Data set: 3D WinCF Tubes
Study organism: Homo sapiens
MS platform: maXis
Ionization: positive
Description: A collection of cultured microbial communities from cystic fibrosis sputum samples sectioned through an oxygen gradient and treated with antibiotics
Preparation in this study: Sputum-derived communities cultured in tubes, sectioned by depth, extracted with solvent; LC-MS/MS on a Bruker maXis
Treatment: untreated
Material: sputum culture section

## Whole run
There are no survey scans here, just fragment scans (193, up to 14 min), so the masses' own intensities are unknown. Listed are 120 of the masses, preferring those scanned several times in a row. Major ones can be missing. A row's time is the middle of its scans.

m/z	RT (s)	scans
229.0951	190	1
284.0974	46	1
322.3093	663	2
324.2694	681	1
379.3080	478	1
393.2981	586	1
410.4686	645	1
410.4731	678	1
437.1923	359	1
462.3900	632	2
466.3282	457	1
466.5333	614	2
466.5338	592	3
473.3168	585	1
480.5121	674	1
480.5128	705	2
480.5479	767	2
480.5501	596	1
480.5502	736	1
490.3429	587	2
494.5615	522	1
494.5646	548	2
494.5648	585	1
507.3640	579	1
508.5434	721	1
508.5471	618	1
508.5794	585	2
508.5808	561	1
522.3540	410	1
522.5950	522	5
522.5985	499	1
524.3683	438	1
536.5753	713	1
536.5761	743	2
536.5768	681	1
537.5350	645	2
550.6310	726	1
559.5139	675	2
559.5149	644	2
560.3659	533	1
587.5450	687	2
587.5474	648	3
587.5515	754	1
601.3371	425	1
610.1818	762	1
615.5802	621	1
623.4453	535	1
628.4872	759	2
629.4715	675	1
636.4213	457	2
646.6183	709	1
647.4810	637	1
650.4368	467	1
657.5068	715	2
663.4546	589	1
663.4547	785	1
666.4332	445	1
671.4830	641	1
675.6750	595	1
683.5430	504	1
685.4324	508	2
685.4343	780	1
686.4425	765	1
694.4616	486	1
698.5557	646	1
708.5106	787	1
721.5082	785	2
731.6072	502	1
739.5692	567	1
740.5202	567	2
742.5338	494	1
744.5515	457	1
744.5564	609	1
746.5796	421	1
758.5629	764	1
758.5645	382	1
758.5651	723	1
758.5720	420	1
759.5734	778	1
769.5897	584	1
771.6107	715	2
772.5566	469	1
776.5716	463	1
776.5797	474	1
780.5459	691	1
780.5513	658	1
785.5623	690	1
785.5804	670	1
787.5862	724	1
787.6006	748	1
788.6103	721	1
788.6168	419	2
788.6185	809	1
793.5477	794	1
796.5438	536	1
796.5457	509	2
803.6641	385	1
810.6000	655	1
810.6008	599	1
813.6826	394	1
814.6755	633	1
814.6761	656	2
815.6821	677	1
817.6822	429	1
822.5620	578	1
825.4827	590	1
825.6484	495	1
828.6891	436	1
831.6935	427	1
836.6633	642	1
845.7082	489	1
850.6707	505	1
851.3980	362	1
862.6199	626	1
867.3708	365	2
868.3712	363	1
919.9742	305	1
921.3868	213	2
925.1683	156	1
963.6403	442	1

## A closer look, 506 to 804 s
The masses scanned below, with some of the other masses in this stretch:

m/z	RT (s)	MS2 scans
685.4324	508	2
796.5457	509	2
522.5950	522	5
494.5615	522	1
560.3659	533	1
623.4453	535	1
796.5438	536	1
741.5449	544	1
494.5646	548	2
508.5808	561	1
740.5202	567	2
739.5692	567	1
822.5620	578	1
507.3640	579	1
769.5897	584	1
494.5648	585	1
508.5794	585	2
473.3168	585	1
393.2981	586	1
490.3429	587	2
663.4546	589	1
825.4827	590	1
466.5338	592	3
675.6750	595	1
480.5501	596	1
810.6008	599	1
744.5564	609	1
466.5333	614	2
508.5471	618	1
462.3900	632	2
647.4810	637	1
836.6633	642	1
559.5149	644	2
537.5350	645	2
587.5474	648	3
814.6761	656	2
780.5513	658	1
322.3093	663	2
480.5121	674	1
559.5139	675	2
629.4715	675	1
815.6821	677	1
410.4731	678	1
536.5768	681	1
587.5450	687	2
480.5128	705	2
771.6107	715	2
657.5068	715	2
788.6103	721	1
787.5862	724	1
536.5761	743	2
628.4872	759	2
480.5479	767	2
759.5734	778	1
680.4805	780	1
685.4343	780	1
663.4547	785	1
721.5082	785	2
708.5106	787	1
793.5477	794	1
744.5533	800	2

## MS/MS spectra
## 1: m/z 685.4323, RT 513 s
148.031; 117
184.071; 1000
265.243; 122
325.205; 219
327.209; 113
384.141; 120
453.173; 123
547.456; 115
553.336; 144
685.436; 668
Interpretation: Unassigned.

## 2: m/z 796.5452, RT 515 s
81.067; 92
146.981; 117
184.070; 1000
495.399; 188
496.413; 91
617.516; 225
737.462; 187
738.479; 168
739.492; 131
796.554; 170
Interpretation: Ion formula probably C44H79NO9P+.

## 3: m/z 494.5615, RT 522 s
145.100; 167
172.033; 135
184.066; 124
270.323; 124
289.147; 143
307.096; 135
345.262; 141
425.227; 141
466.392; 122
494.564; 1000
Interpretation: Ion formula probably C34H72N+. A better scan would help confirm this. Some main peaks are unassigned, so the spectrum may be mixed.

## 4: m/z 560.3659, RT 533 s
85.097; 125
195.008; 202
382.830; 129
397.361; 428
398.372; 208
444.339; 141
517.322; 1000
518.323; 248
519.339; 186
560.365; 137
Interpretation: Tentatively the lipid LPE 22:0 (C27H56NO7P, [M+Na]+).
Annotated peaks: 517.322: C25H51NaO7P+ (C2H5N lost); 560.365: C27H56NNaO7P+ precursor

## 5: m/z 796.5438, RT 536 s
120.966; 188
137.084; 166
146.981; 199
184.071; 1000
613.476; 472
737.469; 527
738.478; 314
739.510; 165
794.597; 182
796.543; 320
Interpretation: Ion formula probably C42H80NNaO9P+.
Annotated peaks: 146.981: C2H5NaO4P+; 737.469: C39H71NaO9P+ (C3H9N lost); 796.543: C42H80NNaO9P+ precursor

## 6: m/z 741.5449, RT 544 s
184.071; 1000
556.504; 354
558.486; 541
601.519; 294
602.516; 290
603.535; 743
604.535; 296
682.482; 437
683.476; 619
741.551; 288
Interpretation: Ion formula probably C39H79N2NaO7P+. A better scan would help confirm this.
Annotated peaks: 602.516: C38H68NO4+; 683.476: C35H69N2NaO7P+ (C4H10 lost); 741.551: C39H79N2NaO7P+ precursor

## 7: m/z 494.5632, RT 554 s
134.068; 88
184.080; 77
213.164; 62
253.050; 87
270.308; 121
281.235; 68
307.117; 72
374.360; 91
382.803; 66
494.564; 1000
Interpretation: Ion formula probably C34H72N+. A better scan would help confirm this.

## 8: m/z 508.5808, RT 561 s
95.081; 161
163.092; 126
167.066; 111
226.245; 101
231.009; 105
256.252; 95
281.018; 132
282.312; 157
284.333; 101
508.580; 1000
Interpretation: Ion formula probably C35H74N+.

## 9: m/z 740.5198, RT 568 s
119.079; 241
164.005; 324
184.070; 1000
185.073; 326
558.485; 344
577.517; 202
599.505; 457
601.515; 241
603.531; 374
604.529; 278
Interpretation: Ion formula probably C39H76NNaO8P+. Class: Glycerophospholipids.
Annotated peaks: 601.515: C37H70NaO4+; 603.531: C37H72NaO4+

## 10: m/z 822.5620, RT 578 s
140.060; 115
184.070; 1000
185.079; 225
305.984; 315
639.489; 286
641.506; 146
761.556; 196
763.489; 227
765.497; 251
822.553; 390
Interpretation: Ion formula probably C46H81NO9P+.

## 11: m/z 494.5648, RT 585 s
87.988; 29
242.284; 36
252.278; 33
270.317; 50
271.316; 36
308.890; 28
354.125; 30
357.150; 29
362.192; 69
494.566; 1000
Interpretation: Ion formula probably C34H72N+.

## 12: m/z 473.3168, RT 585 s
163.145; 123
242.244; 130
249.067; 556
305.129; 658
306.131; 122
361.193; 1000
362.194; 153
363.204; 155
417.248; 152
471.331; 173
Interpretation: C29H46O3P+; most likely C29H45O3P as [M+H]+. No structure assigned. Class: Benzene and substituted derivatives. A better scan would help confirm this.
Annotated peaks: 305.129: C17H22O3P+; 361.193: C21H30O3P+; 363.204: C21H32O3P+
Possible structures for C29H45O3P [M+H]+ (probability): CC(C)(C)c1ccc(OP(C)(=O)Oc2ccc(C(C)(C)C)cc2C(C)(C)C)c(C(C)(C)C)c1, p=0.22; bis(2,4-ditert-butylphenyl) methyl phosphite, COP(Oc1ccc(C(C)(C)C)cc1C(C)(C)C)Oc1ccc(C(C)(C)C)cc1C(C)(C)C, p=0.12; Cc1cc(C(C)(C)C)c(OP(O)Oc2ccc(C(C)(C)C)cc2C(C)(C)C)c(C(C)(C)C)c1, p=0.10; something else, p=0.56

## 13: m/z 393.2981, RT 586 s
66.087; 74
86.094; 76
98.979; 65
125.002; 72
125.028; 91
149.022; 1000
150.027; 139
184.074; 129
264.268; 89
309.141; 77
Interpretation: Ion formula probably C22H42NaO4+. A better scan would help confirm this.

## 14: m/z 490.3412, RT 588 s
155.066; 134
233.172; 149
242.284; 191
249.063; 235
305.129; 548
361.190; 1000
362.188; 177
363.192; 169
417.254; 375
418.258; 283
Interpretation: Comes out with scan 12, and together they fit one molecule, C29H45O3P, as [M+H]+ there and [M+NH4]+ here. From this scan alone: Ion formula probably C31H44N3O2+. A better scan would help confirm this.
Annotated peaks: 242.284: C16H36N+; 249.063: C15H9N2O2+; 305.129: C19H17N2O2+; 361.190: C23H25N2O2+; 417.254: C27H33N2O2+ (C4H11N lost)

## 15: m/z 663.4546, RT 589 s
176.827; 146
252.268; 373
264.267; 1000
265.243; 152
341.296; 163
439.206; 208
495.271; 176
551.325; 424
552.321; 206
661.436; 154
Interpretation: Ion formula probably C42H64O4P+. The call may need more than this one scan. Some main peaks are unassigned, so the spectrum may be mixed.

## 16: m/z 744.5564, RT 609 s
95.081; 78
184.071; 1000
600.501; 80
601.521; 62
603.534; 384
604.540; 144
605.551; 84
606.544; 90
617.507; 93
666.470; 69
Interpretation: Ion formula probably C41H79NO8P+. Class: Glycerophospholipids.
Annotated peaks: 601.521: C39H69O4+; 603.534: C39H71O4+; 605.551: C39H73O4+; 606.544: C38H72NO4+

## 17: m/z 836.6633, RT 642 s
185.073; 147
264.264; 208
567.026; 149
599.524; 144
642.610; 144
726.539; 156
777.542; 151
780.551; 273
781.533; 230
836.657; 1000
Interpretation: Ion formula probably C47H91NNaO9+. Another ion of the same compound would help confirm this.

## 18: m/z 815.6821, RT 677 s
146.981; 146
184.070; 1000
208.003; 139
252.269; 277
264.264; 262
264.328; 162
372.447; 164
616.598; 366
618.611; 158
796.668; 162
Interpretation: No annotation.

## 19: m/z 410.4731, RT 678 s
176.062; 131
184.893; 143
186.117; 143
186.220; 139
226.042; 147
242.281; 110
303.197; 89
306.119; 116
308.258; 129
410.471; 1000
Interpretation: Ion formula probably C28H60N+. A better scan would help confirm this.

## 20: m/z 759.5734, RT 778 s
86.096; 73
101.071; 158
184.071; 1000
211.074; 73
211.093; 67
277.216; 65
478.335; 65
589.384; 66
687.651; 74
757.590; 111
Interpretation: Fragments with one fitting formula: 101.071 C4H9N2O+, 86.096 C5H12N+.

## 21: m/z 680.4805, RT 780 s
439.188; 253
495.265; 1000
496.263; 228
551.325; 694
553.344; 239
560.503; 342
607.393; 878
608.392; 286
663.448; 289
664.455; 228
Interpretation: Ion formula probably C42H67NO4P+.
Annotated peaks: 495.265: C30H40O4P+; 496.263: C29H39NO4P+; 551.325: C34H48O4P+; 553.344: C34H50O4P+; 607.393: C38H56O4P+ (C4H11N lost); 663.448: C42H64O4P+ (NH3 lost)

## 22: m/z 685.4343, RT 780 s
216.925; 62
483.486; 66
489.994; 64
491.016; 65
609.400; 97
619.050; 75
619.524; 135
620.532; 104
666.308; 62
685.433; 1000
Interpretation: Composition C42H63NaO4P+; not identified further. Another ion of the same compound would help confirm this.

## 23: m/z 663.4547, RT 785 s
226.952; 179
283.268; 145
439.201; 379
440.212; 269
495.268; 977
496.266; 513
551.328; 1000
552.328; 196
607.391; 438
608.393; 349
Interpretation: Likely Tris(2,4-di-tert-butylphenyl)phosphate, CC(C)(C)c1ccc(OP(=O)(Oc2ccc(C(C)(C)C)cc2C(C)(C)C)Oc2ccc(C(C)(C)C)cc2C(C)(C)C)c(C(C)(C)C)c1 (C42H63O4P, [M+H]+). Class: Organic phosphoric acids and derivatives.
Annotated peaks: 439.201: C26H32O4P+; 495.268: C30H40O4P+; 551.328: C34H48O4P+; 607.391: C38H56O4P+ (C4H8 lost)
Possible structures for C42H63O4P [M+H]+ (probability): Tris(2,4-di-tert-butylphenyl)phosphate, CC(C)(C)c1ccc(OP(=O)(Oc2ccc(C(C)(C)C)cc2C(C)(C)C)Oc2ccc(C(C)(C)C)cc2C(C)(C)C)c(C(C)(C)C)c1, p=0.76; something else, p=0.24

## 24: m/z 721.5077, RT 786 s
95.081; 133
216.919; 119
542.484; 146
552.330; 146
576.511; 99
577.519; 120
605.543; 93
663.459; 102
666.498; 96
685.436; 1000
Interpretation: Ion formula probably C38H74O10P+. A better scan would help confirm this. Some main peaks are unassigned, so the spectrum may be mixed.

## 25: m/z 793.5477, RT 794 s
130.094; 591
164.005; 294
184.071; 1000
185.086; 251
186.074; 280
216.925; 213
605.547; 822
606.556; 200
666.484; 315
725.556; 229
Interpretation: Ion formula probably C44H78N2O8P+.
Annotated peaks: 606.556: C42H72NO+; 666.484: C38H69NO6P+

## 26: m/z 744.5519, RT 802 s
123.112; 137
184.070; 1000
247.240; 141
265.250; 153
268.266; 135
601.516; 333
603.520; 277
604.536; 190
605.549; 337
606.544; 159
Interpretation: Ion formula probably C41H79NO8P+.

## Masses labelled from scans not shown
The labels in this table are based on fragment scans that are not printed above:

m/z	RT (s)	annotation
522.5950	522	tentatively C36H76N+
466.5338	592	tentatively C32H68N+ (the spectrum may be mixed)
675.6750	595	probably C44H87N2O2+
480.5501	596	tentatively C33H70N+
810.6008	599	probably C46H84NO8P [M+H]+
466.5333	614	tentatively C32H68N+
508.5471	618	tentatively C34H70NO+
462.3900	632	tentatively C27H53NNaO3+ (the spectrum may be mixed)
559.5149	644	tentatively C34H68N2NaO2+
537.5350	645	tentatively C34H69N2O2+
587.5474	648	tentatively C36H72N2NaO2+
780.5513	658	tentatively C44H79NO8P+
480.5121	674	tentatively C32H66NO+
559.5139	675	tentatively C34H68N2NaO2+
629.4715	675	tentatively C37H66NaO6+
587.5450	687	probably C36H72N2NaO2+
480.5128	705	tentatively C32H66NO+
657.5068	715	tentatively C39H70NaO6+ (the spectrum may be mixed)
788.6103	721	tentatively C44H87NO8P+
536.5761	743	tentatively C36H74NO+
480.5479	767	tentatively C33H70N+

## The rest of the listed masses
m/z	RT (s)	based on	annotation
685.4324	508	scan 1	not assigned
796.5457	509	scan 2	tentatively C44H79NO9P+
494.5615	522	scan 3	tentatively C34H72N+ (the spectrum may be mixed)
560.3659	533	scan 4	tentatively LPE 22:0, C27H56NO7P [M+Na]+
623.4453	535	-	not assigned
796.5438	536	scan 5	tentatively C42H80NNaO9P+
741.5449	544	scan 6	tentatively C39H79N2NaO7P+
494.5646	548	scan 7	tentatively C34H72N+
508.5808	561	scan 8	tentatively C35H74N+
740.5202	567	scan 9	tentatively C39H76NNaO8P+
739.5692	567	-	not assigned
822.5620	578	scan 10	tentatively C46H81NO9P+
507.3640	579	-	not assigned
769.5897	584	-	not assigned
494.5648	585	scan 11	tentatively C34H72N+
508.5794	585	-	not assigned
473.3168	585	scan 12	probably C29H45O3P [M+H]+
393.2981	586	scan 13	tentatively C22H42NaO4+
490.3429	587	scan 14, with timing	tentatively C31H44N3O2+, though it may just be [M+NH4]+ of the molecule that gives 473.3168 (C29H45O3P)
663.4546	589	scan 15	tentatively C42H64O4P+ (the spectrum may be mixed)
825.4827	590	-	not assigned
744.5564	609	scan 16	tentatively C41H79NO8P+
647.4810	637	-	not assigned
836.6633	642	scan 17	tentatively C47H91NNaO9+
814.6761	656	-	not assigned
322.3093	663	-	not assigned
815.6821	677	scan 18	not assigned
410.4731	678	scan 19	tentatively C28H60N+
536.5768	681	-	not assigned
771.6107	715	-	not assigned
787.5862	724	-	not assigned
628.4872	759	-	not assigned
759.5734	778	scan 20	not assigned
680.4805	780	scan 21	tentatively C42H67NO4P+
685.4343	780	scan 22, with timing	probably [M+Na]+ of the molecule that gives 663.4547 (likely Tris(2,4-di-tert-butylphenyl)phosphate), usually a lab contaminant
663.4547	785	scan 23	likely Tris(2,4-di-tert-butylphenyl)phosphate, C42H63O4P [M+H]+, usually a lab contaminant
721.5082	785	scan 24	tentatively C38H74O10P+ (the spectrum may be mixed)
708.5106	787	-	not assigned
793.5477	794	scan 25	tentatively C44H78N2O8P+
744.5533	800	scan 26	tentatively C41H79NO8P+

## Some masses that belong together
- At 785 s, 2 masses probably come from one molecule, likely Tris(2,4-di-tert-butylphenyl)phosphate (C42H63O4P), usually a lab contaminant: 663.4547 [M+H]+ and 685.4343 [M+Na]+.